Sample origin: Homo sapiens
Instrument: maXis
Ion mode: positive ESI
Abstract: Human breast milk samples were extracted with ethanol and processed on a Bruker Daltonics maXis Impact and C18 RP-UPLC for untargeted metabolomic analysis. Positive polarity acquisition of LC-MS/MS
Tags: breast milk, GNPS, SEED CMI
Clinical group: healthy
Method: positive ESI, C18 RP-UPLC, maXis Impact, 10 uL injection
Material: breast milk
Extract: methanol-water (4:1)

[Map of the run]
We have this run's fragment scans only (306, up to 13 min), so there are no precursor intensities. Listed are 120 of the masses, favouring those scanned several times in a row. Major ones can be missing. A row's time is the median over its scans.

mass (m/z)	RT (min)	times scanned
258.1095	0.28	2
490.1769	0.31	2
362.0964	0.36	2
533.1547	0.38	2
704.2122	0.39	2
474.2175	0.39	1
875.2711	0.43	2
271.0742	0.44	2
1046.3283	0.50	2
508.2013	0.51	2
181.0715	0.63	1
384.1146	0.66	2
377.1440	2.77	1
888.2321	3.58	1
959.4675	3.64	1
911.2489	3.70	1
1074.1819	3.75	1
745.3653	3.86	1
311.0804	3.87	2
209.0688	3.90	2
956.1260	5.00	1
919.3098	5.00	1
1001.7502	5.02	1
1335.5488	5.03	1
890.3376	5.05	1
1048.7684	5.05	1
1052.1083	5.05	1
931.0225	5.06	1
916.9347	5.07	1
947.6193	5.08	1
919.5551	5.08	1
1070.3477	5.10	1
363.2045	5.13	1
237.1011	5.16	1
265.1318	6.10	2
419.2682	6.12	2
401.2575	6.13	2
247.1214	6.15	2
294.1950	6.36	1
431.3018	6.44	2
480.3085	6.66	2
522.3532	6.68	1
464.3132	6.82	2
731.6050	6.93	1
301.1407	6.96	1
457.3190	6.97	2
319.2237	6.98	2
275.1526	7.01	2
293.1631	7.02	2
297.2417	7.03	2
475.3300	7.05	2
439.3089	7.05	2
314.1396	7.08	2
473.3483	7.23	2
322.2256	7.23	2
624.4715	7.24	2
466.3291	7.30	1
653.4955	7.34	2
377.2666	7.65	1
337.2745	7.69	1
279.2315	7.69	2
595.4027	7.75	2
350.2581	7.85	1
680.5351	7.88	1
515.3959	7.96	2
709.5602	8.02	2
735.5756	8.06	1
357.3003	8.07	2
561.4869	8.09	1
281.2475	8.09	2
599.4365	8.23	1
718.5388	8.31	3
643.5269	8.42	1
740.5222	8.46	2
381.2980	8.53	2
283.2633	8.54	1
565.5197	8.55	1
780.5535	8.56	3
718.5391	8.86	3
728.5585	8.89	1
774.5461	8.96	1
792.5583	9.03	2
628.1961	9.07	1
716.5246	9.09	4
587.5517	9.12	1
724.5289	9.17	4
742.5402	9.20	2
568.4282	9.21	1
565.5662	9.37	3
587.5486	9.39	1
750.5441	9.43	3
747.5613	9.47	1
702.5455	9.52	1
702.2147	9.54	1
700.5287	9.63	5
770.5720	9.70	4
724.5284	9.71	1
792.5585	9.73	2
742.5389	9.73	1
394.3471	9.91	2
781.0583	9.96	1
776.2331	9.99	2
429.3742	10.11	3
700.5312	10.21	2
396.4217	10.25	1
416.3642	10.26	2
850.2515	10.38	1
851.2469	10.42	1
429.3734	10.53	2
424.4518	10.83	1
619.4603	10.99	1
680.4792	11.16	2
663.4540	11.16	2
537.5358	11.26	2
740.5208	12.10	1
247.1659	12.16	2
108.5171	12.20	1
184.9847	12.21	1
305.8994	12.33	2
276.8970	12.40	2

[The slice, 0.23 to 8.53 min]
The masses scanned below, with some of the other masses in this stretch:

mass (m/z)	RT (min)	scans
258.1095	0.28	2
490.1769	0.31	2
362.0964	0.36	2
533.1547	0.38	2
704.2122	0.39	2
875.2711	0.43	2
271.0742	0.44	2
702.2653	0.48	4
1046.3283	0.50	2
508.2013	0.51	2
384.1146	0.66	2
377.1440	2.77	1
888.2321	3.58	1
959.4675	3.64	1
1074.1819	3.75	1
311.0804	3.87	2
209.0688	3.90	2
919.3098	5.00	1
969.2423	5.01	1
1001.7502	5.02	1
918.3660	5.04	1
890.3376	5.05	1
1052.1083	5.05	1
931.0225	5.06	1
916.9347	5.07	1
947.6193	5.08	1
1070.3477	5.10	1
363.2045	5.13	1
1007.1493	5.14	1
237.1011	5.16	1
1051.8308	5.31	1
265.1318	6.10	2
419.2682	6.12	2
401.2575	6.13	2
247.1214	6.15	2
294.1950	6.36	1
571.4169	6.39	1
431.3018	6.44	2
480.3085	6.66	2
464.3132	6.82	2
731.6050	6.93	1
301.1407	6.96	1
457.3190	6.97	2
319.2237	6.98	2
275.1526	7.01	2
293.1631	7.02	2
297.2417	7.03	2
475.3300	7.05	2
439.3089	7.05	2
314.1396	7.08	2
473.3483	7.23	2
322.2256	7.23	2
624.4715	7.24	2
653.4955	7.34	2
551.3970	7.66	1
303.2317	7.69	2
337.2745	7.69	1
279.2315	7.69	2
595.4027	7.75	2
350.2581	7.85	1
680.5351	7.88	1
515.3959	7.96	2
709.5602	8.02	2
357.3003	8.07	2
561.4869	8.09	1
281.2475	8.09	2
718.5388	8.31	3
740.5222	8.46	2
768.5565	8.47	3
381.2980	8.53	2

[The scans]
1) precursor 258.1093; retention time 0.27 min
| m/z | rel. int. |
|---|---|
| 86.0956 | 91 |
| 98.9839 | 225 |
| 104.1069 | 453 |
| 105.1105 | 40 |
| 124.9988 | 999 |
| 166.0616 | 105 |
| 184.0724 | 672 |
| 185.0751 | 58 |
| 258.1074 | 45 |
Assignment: C8H20NO6P, seen as [M+H]+. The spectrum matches Glycero-3-phosphocholine, C[N+](C)(C)CCOP(=O)([O-])OCC(O)CO (MSI level 2). Belongs to Lipids and lipid-like molecules > Glycerophospholipids.
Peak formulas, by exact mass:
258.1074 C8H21NO6P+ precursor
184.0724 C5H15NO4P+ phosphocholine head group
166.0616 C5H13NO3P+ (piece *P(=O)([O-])OCC[N+](C)(C)C)
124.9988 C2H6O4P+
104.1069 C5H14NO+ choline
98.9839 H4O4P+
86.0956 C5H12N+

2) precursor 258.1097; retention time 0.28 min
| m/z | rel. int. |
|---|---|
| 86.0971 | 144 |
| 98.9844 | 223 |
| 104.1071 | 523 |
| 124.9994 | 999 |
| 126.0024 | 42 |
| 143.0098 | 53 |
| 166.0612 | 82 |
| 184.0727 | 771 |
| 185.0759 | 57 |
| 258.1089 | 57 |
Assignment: Level 2: Glycero-3-phosphocholine | C8H20NO6P | [M+H]+ | OC(CO)COP(=O)([O-])OCC[N+](C)(C)C. (Glycerophospholipids).
Peak formulas, by exact mass:
258.1089 C8H21NO6P+ precursor
184.0727 C5H15NO4P+ phosphocholine head group
124.9994 C2H6O4P+
104.1071 C5H14NO+ choline
98.9844 H4O4P+
86.0971 C5H12N+

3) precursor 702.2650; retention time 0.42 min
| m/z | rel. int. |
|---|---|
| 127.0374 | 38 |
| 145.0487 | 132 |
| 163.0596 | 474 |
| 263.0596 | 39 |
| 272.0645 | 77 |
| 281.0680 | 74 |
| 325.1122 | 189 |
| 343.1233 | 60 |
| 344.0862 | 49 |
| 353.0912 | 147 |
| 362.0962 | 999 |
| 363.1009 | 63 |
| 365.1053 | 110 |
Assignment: No formula scored well. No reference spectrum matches.

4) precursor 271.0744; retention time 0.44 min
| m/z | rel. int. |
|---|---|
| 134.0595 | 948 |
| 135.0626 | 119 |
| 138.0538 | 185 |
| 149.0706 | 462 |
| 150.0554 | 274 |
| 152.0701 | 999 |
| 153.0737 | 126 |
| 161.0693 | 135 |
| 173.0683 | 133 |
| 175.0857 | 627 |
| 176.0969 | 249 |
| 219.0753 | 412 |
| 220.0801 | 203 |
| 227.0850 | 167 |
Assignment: Tentatively Cc1ncc(CO)c(C2NC(C(=O)O)CS2)c1O (C11H14N2O4S, [M+H]+). (p = 0.53).
Chance of each structure for C11H14N2O4S [M+H]+:
0.53 Cc1ncc(CO)c(C2NC(C(=O)O)CS2)c1O
0.07 Cc1ncc(CO)c(C=NC(CS)C(=O)O)c1O (in silico)
0.40 none of these
Peak formulas, by exact mass:
227.0850 C10H15N2O2S+ (CO2 lost)
219.0753 C11H11N2O3+
175.0857 C10H11N2O+ (CH4O3S lost)
152.0701 C8H10NO2+
150.0554 C8H8NO2+
149.0706 C8H9N2O+
138.0538 C7H8NO2+
134.0595 C8H8NO+

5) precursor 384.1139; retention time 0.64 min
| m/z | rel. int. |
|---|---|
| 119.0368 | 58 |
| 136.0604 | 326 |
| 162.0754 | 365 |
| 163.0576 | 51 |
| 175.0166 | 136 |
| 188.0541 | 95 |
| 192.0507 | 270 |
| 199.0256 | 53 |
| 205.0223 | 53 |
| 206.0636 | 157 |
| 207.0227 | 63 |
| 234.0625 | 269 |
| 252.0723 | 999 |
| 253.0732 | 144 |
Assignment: Formula C14H17N5O8, ion [M+H]+. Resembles S-N6-succinyladenosine (O=C(O)CC(Nc1ncnc2c1ncn2C1OC(CO)C(O)C1O)C(=O)O) but not peak for peak; possibly an isomer.
Peak formulas, by exact mass:
252.0723 C9H10N5O4+
234.0625 C9H8N5O3+
188.0541 C7H10NO5+
162.0754 C6H12NO4+
136.0604 C4H10NO4+

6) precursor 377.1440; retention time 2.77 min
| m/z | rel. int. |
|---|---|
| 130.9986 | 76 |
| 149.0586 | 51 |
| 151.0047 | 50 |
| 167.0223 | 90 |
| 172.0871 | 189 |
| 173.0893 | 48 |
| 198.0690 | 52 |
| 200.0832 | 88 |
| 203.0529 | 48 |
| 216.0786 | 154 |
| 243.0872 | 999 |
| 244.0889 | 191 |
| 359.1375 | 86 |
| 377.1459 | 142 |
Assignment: Likely Riboflavin, Cc1cc2nc3c(=O)[nH]c(=O)nc-3n(CC(O)C(O)C(O)CO)c2cc1C (C17H20N4O6, [M+H]+). (p = 0.90). Likely class: Pteridines and derivatives.
Chance of each structure for C17H20N4O6 [M+H]+:
0.90 Riboflavin, Cc1cc2nc3c(=O)[nH]c(=O)nc-3n(CC(O)C(O)C(O)CO)c2cc1C
0.10 none of these
Peak formulas, by exact mass:
377.1459 C17H21N4O6+ precursor
243.0872 C12H11N4O2+ (piece *n1c2nc(=O)[nH]c(=O)c-2nc2cc(C)c(C)cc21)
216.0786 C13H12O3+•
172.0871 C10H10N3+
149.0586 C9H9O2+

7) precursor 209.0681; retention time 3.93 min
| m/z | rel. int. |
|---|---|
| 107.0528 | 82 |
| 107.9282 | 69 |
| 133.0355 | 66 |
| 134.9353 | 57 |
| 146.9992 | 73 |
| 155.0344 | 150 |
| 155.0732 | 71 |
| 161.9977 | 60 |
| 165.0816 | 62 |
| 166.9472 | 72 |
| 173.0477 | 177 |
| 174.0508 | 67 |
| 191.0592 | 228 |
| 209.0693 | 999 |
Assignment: Losses from the precursor: 2 H2O to 173.0477. Fragments with one fitting formula: 155.0344 C7H7O4+. No formula scored well. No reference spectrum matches.

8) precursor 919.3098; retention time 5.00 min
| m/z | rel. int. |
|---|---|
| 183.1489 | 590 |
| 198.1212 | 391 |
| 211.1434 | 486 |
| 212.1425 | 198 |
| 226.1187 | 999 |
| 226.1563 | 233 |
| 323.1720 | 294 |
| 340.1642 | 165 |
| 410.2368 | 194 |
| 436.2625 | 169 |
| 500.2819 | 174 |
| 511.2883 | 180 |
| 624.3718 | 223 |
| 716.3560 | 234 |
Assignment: No formula scored well. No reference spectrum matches.

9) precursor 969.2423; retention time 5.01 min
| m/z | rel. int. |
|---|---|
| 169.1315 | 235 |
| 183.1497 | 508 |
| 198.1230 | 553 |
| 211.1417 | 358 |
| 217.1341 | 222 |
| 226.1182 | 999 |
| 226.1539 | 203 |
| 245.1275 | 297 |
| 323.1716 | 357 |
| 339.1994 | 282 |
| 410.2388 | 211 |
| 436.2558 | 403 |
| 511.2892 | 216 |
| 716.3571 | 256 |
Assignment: No formula scored well. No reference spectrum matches.

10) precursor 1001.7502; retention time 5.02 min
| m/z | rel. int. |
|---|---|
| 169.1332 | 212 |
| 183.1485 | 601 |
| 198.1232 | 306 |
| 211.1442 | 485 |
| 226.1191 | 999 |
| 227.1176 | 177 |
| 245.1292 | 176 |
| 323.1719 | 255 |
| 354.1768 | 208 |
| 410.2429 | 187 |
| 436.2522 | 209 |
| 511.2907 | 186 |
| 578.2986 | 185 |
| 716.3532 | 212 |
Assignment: No formula scored well. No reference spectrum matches.

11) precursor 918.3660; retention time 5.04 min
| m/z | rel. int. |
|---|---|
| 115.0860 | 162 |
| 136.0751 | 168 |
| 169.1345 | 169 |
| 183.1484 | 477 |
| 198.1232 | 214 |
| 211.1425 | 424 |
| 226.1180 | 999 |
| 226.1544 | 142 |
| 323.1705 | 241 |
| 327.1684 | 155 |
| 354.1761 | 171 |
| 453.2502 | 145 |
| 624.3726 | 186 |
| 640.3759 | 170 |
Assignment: Fragments with one fitting formula: 115.0860 C5H11N2O+. No formula scored well. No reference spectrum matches.

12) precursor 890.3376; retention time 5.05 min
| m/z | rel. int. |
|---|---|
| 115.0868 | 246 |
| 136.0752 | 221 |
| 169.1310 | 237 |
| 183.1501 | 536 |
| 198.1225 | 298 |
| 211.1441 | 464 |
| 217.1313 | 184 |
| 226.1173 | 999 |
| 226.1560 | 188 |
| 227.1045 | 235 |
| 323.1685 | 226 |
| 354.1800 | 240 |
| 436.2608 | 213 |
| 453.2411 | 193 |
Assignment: Fragments with one fitting formula: 115.0868 C5H11N2O+. No formula scored well. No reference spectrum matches.

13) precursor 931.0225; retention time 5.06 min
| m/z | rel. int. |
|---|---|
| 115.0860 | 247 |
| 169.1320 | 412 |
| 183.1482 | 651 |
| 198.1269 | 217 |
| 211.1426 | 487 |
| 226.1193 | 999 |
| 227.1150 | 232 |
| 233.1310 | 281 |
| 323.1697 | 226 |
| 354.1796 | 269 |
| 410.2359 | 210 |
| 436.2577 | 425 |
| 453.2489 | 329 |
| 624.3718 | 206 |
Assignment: Fragments with one fitting formula: 115.0860 C5H11N2O+. No formula scored well. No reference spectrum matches.

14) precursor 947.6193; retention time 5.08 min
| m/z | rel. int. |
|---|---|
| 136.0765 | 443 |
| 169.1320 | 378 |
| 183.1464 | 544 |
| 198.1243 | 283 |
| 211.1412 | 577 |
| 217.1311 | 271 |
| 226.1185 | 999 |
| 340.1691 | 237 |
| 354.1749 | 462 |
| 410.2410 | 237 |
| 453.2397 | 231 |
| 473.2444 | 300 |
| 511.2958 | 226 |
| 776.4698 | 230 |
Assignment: No formula scored well. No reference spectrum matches.

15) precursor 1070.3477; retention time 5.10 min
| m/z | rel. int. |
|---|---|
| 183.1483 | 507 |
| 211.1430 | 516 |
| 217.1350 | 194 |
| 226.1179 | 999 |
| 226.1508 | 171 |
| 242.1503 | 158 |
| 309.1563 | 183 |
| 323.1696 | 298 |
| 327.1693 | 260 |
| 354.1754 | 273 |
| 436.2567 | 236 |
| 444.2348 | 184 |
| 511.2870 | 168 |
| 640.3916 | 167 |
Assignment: No formula scored well. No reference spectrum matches.

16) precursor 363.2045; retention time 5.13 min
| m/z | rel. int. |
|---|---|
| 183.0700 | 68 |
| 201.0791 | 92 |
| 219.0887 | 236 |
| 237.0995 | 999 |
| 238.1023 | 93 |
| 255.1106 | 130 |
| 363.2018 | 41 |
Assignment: Ranked ion formulas (unconfirmed): C21H28N2NaO2+ 0.08. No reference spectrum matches.

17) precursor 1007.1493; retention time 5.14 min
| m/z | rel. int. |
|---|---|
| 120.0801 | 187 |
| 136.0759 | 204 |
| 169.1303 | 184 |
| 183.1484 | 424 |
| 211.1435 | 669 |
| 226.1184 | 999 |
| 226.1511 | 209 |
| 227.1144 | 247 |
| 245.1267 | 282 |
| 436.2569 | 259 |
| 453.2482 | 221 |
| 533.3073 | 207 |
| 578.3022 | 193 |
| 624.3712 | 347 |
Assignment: Fragments with one fitting formula: 136.0759 C8H10NO+, 120.0801 C8H10N+. Often a marker: 136.0759 (tyrosine immonium), 120.0801 (phenylalanine immonium); isomers are possible. No formula scored well. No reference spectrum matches.

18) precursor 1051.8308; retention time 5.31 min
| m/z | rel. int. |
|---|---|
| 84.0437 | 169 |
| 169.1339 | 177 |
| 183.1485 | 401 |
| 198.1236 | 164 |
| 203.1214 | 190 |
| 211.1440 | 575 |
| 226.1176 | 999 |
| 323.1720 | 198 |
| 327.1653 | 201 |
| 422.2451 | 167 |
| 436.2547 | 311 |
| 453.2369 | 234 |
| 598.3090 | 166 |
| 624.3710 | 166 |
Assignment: Fragments with one fitting formula: 169.1339 C9H17N2O+, 84.0437 C4H6NO+. Often a marker: 84.0437 (glutamate or glutamine fragment); isomers are possible. No formula scored well. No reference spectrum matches.

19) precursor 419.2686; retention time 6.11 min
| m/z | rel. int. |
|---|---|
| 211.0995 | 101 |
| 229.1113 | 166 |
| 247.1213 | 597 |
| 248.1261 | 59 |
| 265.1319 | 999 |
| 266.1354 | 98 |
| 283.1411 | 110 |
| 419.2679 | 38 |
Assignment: Ranked ion formulas (unconfirmed): C19H39N4O4S+ 0.13. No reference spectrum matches.

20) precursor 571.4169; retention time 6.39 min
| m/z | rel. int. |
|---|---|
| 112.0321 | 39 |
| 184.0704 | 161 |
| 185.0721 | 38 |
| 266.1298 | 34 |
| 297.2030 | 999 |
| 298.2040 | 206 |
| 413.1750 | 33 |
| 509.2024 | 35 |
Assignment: Composition C30H60NaO8+; not identified further. A better scan would help confirm this. (p = 0.96).
Peak formulas, by exact mass:
297.2030 C15H30NaO4+

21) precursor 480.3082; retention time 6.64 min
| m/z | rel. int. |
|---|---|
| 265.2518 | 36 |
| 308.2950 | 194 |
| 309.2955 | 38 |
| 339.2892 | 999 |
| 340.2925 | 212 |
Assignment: Lipid: LPE 18:1 (C23H46NO7P, [M+H]+). The chain is known only by its carbons and double bonds.
Peak formulas, by exact mass:
339.2892 C21H39O3+
308.2950 C20H38NO+

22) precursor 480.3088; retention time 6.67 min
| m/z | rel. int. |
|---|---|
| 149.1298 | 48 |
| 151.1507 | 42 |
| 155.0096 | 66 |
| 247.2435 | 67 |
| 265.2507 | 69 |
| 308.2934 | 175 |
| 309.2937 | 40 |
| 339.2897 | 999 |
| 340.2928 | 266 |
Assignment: Fragments are those of a lysophosphatidylethanolamine. Mass fits LPE 18:1, C23H46NO7P, as [M+H]+. Double-bond position and branching are not determined.
Peak formulas, by exact mass:
339.2897 C21H39O3+
308.2934 C20H38NO+
265.2507 C18H33O+
155.0096 C3H8O5P+

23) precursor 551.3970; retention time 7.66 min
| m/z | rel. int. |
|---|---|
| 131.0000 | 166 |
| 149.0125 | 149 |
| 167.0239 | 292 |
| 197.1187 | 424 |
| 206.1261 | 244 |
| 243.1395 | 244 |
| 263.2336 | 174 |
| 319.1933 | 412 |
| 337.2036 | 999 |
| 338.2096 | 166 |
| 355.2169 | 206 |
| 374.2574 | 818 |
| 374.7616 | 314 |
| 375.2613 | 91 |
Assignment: No formula scored well. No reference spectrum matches.

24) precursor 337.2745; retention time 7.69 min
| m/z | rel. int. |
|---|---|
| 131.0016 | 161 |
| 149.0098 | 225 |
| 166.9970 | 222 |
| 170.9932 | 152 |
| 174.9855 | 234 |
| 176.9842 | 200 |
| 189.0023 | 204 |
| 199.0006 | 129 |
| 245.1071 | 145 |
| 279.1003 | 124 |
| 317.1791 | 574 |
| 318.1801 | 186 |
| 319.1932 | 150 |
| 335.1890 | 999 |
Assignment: Tentative composition C21H37O3+. A better scan would help confirm this. Much of the strong signal is not assigned to this ion.

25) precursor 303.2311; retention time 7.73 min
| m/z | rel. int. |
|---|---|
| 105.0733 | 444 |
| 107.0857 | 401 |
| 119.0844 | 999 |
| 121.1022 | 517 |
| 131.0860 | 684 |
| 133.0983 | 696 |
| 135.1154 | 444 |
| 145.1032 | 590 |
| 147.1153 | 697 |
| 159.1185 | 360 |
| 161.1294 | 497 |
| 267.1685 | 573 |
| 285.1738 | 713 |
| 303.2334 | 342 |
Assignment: Composition C20H31O2+; not identified further.

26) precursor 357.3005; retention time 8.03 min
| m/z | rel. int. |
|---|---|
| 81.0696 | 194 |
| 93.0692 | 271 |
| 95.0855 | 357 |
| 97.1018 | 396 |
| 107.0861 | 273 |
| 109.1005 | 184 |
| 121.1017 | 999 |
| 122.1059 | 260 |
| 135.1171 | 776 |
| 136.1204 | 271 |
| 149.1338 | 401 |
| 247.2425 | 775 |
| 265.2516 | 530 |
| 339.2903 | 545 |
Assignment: [M+H]+ of C21H40O4. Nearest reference: MG 18:1; the fit is partial. Double-bond position and branching are not determined.
Peak formulas, by exact mass:
339.2903 C21H39O3+ (H2O lost)
265.2516 C18H33O+ (C3H8O3 lost)
247.2425 C18H31+
135.1171 C10H15+
121.1017 C9H13+
109.1005 C8H13+
107.0861 C8H11+
97.1018 C7H13+
95.0855 C7H11+
93.0692 C7H9+
81.0696 C6H9+

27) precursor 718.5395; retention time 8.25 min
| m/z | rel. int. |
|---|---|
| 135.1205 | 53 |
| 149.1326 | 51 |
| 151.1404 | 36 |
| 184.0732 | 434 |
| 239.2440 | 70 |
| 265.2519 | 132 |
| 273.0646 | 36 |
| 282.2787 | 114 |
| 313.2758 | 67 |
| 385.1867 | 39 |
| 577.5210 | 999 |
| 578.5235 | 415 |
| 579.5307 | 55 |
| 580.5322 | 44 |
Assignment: Composition C39H77NO8P+; not identified further. (p = 1.00).
Peak formulas, by exact mass:
579.5307 C37H71O4+
577.5210 C37H69O4+
282.2787 C18H36NO+
265.2519 C18H33O+
184.0732 C5H15NO4P+
149.1326 C11H17+

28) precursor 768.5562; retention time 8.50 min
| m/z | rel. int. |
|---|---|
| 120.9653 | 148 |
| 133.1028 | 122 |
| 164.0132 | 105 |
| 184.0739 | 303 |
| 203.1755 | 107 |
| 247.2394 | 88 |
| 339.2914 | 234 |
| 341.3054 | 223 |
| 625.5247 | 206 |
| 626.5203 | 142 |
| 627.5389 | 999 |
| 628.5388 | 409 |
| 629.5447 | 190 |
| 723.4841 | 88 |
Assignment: Composition C43H79NO8P+; not identified further.

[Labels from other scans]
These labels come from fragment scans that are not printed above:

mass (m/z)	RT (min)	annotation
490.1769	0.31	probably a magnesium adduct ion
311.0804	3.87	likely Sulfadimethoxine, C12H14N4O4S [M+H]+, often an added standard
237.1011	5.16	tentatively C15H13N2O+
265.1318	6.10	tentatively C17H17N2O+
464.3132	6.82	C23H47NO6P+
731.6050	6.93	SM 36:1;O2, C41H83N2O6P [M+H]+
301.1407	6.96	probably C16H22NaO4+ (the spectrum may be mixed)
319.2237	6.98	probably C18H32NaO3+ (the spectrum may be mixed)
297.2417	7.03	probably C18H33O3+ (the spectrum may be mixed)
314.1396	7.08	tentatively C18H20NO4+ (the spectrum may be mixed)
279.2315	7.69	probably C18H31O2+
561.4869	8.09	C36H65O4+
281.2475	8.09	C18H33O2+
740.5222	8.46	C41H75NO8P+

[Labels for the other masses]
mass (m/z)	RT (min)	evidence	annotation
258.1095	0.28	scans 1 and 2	putatively Glycero-3-phosphocholine, C8H20NO6P [M+H]+
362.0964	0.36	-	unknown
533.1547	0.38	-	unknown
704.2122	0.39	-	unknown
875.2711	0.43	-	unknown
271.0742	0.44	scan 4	tentatively Cc1ncc(CO)c(C2NC(C(=O)O)CS2)c1O, C11H14N2O4S [M+H]+
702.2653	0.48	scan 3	unknown
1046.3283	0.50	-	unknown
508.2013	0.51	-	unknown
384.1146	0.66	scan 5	tentatively S-N6-succinyladenosine or an isomer, C14H17N5O8 [M+H]+
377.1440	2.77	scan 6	likely Riboflavin, C17H20N4O6 [M+H]+
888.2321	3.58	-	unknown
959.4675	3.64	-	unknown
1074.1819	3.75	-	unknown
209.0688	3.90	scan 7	unknown
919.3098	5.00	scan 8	unknown
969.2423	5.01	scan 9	unknown
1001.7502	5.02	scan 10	unknown
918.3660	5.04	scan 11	unknown
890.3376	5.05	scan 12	unknown
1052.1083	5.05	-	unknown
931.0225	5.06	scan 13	unknown
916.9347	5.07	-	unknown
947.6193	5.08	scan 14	unknown
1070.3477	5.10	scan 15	unknown
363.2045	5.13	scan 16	unknown
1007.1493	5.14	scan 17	unknown
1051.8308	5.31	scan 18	unknown
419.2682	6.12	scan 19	unknown
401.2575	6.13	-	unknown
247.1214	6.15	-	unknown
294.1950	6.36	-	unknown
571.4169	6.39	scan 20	probably C30H60NaO8+
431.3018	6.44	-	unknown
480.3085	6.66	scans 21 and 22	LPE 18:1, C23H46NO7P [M+H]+
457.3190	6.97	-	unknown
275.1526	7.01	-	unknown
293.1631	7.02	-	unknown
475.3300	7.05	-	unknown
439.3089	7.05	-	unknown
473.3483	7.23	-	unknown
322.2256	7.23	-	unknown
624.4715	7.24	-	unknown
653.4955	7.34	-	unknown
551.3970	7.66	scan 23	unknown
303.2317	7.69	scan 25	probably C20H31O2+
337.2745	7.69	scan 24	tentatively C21H37O3+ (the spectrum may be mixed)
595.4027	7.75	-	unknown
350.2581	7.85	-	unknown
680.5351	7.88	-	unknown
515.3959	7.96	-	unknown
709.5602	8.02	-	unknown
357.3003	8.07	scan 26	tentatively MG 18:1 or an isomer, C21H40O4 [M+H]+
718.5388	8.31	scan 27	C39H77NO8P+
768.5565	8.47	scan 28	probably C43H79NO8P+
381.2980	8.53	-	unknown